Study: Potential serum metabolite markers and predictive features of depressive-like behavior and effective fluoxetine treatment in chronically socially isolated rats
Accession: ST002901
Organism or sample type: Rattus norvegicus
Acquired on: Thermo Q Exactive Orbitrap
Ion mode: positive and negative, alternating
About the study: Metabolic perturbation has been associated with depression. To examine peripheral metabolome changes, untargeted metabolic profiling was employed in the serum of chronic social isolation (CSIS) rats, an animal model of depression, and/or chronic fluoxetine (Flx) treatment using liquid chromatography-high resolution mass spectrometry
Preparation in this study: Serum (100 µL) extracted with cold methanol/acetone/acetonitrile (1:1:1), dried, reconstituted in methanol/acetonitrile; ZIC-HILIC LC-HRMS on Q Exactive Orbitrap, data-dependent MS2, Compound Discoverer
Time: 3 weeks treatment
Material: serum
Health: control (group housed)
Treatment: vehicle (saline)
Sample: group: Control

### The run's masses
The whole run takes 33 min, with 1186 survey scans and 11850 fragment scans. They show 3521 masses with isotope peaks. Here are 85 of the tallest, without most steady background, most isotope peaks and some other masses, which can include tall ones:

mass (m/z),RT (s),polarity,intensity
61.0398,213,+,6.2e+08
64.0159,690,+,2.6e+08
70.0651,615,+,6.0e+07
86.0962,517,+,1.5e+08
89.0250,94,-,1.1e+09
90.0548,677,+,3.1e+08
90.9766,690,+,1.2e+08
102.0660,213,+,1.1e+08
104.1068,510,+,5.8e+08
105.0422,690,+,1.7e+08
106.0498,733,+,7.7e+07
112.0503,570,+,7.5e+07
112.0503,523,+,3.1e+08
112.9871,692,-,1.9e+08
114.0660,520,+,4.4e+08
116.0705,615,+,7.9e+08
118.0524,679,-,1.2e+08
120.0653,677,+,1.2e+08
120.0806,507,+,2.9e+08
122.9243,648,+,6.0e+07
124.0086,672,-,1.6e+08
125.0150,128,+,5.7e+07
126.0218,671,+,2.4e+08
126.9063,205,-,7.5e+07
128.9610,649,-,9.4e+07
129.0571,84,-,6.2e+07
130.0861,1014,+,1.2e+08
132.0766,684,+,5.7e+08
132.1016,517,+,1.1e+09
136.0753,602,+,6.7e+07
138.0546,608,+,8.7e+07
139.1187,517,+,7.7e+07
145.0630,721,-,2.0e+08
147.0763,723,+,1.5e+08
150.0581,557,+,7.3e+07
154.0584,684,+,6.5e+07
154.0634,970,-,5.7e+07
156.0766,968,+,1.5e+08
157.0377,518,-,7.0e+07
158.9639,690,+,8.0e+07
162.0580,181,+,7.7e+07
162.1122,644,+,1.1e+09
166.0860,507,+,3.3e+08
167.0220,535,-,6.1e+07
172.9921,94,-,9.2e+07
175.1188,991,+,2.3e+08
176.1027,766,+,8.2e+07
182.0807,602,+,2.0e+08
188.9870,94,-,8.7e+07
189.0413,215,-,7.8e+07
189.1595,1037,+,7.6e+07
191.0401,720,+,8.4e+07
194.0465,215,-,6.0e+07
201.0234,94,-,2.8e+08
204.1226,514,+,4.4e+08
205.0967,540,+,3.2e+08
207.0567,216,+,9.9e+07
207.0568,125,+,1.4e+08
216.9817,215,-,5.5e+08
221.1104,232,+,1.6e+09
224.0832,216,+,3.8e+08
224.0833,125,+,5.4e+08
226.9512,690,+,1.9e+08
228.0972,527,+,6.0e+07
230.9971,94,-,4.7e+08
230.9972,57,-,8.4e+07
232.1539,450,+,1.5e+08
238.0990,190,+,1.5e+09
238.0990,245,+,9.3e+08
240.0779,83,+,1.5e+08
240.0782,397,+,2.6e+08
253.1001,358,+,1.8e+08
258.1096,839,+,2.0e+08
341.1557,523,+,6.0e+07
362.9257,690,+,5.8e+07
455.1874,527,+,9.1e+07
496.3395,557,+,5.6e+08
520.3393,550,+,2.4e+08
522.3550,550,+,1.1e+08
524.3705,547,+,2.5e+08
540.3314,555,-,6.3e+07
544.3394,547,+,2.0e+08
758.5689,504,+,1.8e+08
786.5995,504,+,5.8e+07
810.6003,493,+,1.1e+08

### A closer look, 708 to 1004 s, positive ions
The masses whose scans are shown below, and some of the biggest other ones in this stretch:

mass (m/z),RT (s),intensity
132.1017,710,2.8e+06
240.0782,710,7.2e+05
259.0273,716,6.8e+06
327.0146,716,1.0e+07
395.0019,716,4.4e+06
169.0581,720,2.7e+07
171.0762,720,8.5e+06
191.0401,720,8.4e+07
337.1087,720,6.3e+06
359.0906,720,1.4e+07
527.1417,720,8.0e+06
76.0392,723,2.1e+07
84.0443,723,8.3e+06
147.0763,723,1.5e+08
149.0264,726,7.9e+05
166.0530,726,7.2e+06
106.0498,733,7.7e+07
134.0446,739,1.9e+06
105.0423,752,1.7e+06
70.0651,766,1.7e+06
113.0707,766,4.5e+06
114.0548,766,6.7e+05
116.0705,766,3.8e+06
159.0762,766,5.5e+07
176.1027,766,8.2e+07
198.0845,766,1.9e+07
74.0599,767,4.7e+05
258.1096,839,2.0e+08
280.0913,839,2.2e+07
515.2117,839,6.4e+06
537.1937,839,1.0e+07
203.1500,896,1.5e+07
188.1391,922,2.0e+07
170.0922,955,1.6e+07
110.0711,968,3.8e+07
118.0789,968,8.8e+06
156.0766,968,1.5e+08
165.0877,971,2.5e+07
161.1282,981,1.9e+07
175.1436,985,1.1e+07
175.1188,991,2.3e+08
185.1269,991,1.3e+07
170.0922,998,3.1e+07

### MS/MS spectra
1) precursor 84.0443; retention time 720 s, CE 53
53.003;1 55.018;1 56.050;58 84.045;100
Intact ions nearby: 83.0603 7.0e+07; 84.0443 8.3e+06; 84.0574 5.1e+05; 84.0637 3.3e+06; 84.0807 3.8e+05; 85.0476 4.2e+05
C4H6NO+; most likely C4H5NO as [M+H]+. No structure assigned. This scan alone may not settle the call.
Fragment ions: 56.050 = C3H6N+ | 84.045 = precursor

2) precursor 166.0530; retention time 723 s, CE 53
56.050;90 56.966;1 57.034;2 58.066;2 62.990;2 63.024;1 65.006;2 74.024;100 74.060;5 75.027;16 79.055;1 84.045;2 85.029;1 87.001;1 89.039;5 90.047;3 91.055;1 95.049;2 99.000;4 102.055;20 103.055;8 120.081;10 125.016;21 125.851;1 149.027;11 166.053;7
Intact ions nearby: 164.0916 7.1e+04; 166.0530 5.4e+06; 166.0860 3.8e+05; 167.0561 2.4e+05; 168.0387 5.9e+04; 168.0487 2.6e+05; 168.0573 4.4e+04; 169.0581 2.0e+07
Neutral formula C5H11NO3S ([M+H]+); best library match Methionine sulfoxide, SMILES C[S+]([O-])CCC(N)C(=O)O. No standard was run, so an isomer is possible.
Fragment ions: 56.050 = C3H6N+ | 57.034 = C3H5O+ | 58.066 = C3H8N+ | 62.990 = CH3OS+ | 65.006 = CH5OS+ | 74.024 = C2H4NO2+ | 74.060 = C3H8NO+ | 84.045 = C4H6NO+ | 85.029 = C4H5O2+ | 102.055 = C4H8NO2+ (piece *CCC(N)C(=O)O) | 149.027 = C5H9O3S+ | 166.053 = precursor

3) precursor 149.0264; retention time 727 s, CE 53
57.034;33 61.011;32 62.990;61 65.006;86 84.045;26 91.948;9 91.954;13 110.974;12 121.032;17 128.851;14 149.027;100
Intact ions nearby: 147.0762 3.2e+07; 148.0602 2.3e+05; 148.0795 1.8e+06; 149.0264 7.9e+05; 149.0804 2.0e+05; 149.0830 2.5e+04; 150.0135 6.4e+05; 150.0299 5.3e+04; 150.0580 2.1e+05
Comes out with scan 2, and together they fit one molecule, C5H11NO3S, as [M+H]+ there and [M+H-NH3]+ here. So this ion is probably C5H9O3S+.
Fragment ions: 57.034 = C3H5O+ | 61.011 = C2H5S+ | 62.990 = CH3OS+ | 65.006 = CH5OS+ | 121.032 = C4H9O2S+ | 149.027 = precursor

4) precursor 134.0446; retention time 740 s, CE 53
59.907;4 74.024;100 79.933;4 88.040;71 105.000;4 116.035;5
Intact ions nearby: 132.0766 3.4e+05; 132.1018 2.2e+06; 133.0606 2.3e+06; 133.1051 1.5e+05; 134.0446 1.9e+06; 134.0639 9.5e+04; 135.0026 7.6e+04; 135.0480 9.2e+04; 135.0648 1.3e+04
C4H7NO4, seen as [M+H]+; assigned to Aspartic acid, NC(CC(=O)O)C(=O)O. Likely class: Carboxylic acids and derivatives.
Fragment ions: 74.024 = C2H4NO2+ | 88.040 = C3H6NO2+ | 116.035 = C4H6NO3+
Structure candidates for C4H7NO4 [M+H]+, most likely first: 97% Aspartic acid, NC(CC(=O)O)C(=O)O | 3% not listed

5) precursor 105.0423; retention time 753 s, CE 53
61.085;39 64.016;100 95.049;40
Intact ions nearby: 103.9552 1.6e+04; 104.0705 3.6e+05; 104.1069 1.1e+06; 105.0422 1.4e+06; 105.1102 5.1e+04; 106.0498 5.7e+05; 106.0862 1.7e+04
Ion formula C4H6N2Na+; adduct and structure open. This ion alone may not settle the call.
Fragment ions: 64.016 = C2H3NNa+

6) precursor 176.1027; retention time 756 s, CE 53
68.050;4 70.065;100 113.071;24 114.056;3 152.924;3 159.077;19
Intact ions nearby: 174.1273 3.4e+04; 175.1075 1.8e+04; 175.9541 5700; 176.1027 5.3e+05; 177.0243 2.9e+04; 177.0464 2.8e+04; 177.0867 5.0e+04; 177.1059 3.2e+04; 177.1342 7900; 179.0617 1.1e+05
Citrulline, C6H13N3O3, [M+H]+, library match (level 2). SMILES N=C(O)NCCCC(N)C(=O)O. Compound class: Organic acids and derivatives / Carboxylic acids and derivatives.
Fragment ions: 68.050 = C4H6N+ | 70.065 = C4H8N+ | 113.071 = C5H9N2O+ | 114.056 = C5H8NO2+ | 159.077 = C6H11N2O3+

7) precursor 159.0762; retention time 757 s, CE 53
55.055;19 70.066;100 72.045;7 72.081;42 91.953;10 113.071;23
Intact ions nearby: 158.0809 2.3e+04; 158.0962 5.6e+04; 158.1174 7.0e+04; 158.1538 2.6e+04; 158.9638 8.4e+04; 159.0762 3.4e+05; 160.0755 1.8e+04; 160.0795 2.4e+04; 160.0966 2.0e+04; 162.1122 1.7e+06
Elutes with scan 6, and the two masses fit one molecule, C6H13N3O3, as [M+H]+ there and [M+H-NH3]+ here. That would make the ion C6H11N2O3+.
Fragment ions: 55.055 = C4H7+ | 70.066 = C4H8N+ | 72.045 = C3H6NO+ | 72.081 = C4H10N+ | 113.071 = C5H9N2O+

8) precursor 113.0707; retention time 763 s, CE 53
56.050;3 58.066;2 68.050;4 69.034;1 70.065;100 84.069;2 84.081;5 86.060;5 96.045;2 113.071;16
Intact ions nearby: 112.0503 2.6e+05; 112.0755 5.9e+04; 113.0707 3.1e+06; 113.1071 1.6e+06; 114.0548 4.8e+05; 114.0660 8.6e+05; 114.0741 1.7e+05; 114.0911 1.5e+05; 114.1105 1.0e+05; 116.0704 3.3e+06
Elutes with scan 6, which has this ion among its fragments, so it may be a piece formed before the scan. Going by this scan only: Ion formula C5H9N2O+; adduct and structure open.
Fragment ions: 68.050 = C4H6N+ | 70.065 = C4H8N+ | 86.060 = C4H8NO+ | 113.071 = precursor

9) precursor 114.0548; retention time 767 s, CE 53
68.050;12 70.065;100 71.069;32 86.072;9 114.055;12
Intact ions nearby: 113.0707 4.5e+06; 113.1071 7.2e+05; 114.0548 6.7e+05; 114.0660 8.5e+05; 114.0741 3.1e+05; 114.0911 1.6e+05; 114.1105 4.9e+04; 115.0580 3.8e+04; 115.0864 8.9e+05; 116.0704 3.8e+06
C5H8NO2+; most likely C5H7NO2 as [M+H]+. No structure assigned.
Fragment ions: 68.050 = C4H6N+ | 70.065 = C4H8N+ | 114.055 = precursor
Structure candidates for C5H7NO2 [M+H]+, most likely first: 24% 3,4-Dihydro-2H-pyrrole-5-carboxylic acid, O=C(O)C1=NCCC1 | 5% 6-oxa-1-azabicyclo[3.2.0]heptan-7-one, O=C1OC2CCCN12 | 71% not listed

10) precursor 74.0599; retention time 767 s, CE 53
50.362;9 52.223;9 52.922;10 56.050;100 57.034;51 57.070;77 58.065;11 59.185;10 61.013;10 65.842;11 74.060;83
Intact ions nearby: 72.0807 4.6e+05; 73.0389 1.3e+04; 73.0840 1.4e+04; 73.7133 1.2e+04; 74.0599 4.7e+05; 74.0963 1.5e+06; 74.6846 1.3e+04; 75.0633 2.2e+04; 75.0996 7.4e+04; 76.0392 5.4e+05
C3H8NO+; most likely C3H7NO as [M+H]+. No structure assigned. The spectrum may be mixed.
Fragment ions: 56.050 = C3H6N+ | 57.034 = C3H5O+ | 74.060 = precursor
Structure candidates for C3H7NO [M+H]+, most likely first: 31% Aminoacetone, CC(=O)CN | 69% not listed

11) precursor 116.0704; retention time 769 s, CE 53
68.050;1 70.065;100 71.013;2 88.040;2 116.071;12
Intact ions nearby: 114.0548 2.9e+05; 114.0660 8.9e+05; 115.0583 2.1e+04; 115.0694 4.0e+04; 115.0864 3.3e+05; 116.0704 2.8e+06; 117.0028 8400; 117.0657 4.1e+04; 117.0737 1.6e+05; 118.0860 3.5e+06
C5H10NO2+; most likely C5H9NO2 as [M+H]+. No structure assigned. Likely class: Carboxylic acids and derivatives.
Fragment ions: 70.065 = C4H8N+ | 116.071 = precursor
Structure candidates for C5H9NO2 [M+H]+, most likely first: 41% Proline, O=C(O)C1CCCN1 | 59% not listed

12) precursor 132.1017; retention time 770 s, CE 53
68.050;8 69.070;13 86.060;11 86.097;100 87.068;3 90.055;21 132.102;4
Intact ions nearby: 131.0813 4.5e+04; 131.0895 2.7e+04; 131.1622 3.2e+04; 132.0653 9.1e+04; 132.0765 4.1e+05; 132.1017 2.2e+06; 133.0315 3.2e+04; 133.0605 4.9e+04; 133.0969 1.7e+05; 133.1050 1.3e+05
Tentatively Leucine, CC(C)CC(N)C(=O)O or a related isomer (C6H13NO2, [M+H]+). Likely class: Carboxylic acids and derivatives.
Fragment ions: 68.050 = C4H6N+ | 69.070 = C5H9+ | 86.060 = C4H8NO+ | 86.097 = C5H12N+ | 90.055 = C3H8NO2+ | 132.102 = precursor

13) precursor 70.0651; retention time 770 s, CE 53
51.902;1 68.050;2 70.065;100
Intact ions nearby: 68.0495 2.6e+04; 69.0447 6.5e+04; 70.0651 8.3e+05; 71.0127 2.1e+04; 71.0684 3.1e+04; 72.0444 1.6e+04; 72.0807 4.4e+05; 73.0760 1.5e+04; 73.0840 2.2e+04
This mass peaks at the same time as that of scan 6, which has this ion among its fragments, so it may be a piece broken off in the ion source. Without that clue: Ion formula C4H8N+; adduct and structure open. This scan alone may not settle the call.

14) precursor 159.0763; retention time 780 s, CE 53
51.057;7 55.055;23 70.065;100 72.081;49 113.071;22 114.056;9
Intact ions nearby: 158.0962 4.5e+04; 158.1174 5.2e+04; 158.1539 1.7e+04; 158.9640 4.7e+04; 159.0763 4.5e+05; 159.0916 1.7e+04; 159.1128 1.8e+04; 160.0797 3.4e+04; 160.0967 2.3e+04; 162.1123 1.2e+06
This mass peaks at the same time as that of scan 6, and the two masses fit one molecule, C6H13N3O3, as [M+H]+ there and [M+H-NH3]+ here. The ion is then C6H11N2O3+.
Fragment ions: 55.055 = C4H7+ | 70.065 = C4H8N+ | 72.081 = C4H10N+ | 113.071 = C5H9N2O+ | 114.056 = C5H8NO2+

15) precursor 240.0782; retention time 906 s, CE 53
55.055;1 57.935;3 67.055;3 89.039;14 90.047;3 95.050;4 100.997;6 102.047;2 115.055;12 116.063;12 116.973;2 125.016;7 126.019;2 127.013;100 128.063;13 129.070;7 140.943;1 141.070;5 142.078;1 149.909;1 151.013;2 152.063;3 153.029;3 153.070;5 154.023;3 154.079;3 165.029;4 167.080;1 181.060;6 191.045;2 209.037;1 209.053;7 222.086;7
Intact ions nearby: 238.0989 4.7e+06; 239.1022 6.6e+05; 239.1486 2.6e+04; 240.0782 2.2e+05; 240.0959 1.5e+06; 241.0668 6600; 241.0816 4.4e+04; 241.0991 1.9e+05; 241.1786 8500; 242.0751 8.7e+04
Best ion formula, uncertain: C12H15ClNO2+. This spectrum alone may not be enough to confirm it. Some main peaks are unassigned, so the spectrum may be mixed. The spectrum may be mixed.

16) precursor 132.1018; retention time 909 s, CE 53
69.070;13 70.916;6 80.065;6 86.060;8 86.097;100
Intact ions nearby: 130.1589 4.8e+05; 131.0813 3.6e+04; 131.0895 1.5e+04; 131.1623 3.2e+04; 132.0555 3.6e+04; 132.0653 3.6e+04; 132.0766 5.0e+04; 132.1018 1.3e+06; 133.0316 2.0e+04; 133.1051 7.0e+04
C6H14NO2+; most likely C6H13NO2 as [M+H]+. No structure assigned. Likely class: Carboxylic acids and derivatives.
Fragment ions: 69.070 = C5H9+ | 86.060 = C4H8NO+ | 86.097 = C5H12N+
Structure candidates for C6H13NO2 [M+H]+, most likely first: 34% Leucine, CC(C)CC(N)C(=O)O | 66% not listed

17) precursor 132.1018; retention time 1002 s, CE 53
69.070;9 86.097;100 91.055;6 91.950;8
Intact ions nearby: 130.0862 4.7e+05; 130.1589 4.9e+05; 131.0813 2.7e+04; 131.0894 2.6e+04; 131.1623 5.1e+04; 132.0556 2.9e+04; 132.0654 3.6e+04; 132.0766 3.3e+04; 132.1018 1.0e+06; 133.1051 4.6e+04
C6H14NO2+; most likely C6H13NO2 as [M+H]+. No structure assigned.
Fragment ions: 69.070 = C5H9+ | 86.097 = C5H12N+
Structure candidates for C6H13NO2 [M+H]+, most likely first: 31% Leucine, CC(C)CC(N)C(=O)O | 9% Norleucine, CCCCC(N)C(=O)O | 3% Isoleucine, CCC(C)C(N)C(=O)O | 57% not listed

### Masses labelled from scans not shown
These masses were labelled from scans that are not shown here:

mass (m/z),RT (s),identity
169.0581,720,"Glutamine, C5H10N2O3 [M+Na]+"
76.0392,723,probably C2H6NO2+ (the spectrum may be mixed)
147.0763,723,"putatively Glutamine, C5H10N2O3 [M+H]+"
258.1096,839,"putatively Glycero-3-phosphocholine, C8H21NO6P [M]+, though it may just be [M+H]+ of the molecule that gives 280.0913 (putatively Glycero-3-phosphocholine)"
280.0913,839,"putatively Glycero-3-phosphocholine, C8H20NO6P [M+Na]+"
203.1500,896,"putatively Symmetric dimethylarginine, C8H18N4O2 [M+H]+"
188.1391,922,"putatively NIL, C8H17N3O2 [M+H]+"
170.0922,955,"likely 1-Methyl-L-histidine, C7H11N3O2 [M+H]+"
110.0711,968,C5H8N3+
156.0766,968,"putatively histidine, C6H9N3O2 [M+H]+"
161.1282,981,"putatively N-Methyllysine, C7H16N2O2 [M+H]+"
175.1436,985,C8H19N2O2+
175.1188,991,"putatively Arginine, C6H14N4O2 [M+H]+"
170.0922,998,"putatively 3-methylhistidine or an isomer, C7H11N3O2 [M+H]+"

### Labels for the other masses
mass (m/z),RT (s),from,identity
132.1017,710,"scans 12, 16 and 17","tentatively Leucine or an isomer, C6H13NO2 [M+H]+"
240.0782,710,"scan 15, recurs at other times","tentatively C12H15ClNO2+ (the spectrum may be mixed) (perhaps background, or a peak's tail)"
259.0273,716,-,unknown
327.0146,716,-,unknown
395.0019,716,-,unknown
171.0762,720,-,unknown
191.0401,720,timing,probably [M+2Na-H]+ of the molecule that gives 169.0581 (Glutamine)
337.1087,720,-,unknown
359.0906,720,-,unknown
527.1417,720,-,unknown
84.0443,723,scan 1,probably C4H5NO [M+H]+
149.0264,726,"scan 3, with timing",probably [M+H-NH3]+ of the molecule that gives 166.0530 (putatively Methionine sulfoxide)
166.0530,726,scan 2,"putatively Methionine sulfoxide, C5H11NO3S [M+H]+"
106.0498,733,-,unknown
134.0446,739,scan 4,"Aspartic acid, C4H7NO4 [M+H]+"
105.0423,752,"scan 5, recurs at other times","probably C4H6N2Na+ (perhaps background, or a peak's tail)"
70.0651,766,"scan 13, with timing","C4H8N+, probably an in-source fragment of the molecule that gives 176.1027 (putatively Citrulline)"
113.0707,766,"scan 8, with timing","C5H9N2O+, probably an in-source fragment of the molecule that gives 176.1027 (putatively Citrulline)"
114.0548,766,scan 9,probably C5H7NO2 [M+H]+
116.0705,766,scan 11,probably C5H9NO2 [M+H]+
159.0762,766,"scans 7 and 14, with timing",probably [M+H-NH3]+ of the molecule that gives 176.1027 (putatively Citrulline)
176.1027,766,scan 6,"putatively Citrulline, C6H13N3O3 [M+H]+"
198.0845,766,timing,probably [M+Na]+ of the molecule that gives 176.1027 (putatively Citrulline)
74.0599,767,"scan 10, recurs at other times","probably C3H7NO [M+H]+ (the spectrum may be mixed) (perhaps background, or a peak's tail)"
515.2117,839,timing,probably [2M+H]+ of the molecule that gives 280.0913 (putatively Glycero-3-phosphocholine)
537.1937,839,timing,probably [2M+Na]+ of the molecule that gives 280.0913 (putatively Glycero-3-phosphocholine)
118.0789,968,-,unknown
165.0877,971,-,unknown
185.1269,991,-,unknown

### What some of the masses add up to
- At 720 s, 2 masses probably come from one molecule, Glutamine (C5H10N2O3): 169.0581 [M+Na]+ and 191.0401 [M+2Na-H]+.
- At 726 s, 2 masses probably come from one molecule, putatively Methionine sulfoxide (C5H11NO3S): 166.0530 [M+H]+ and 149.0264 [M+H-NH3]+.
- At 766 s, 5 masses probably come from one molecule, putatively Citrulline (C6H13N3O3): 176.1027 [M+H]+, 198.0845 [M+Na]+, 159.0762 [M+H-NH3]+, 70.0651 fragment and 113.0707 fragment.
- At 839 s, 3 masses probably come from one molecule, putatively Glycero-3-phosphocholine (C8H20NO6P): 280.0913 [M+Na]+, 515.2117 [2M+H]+ and 537.1937 [2M+Na]+.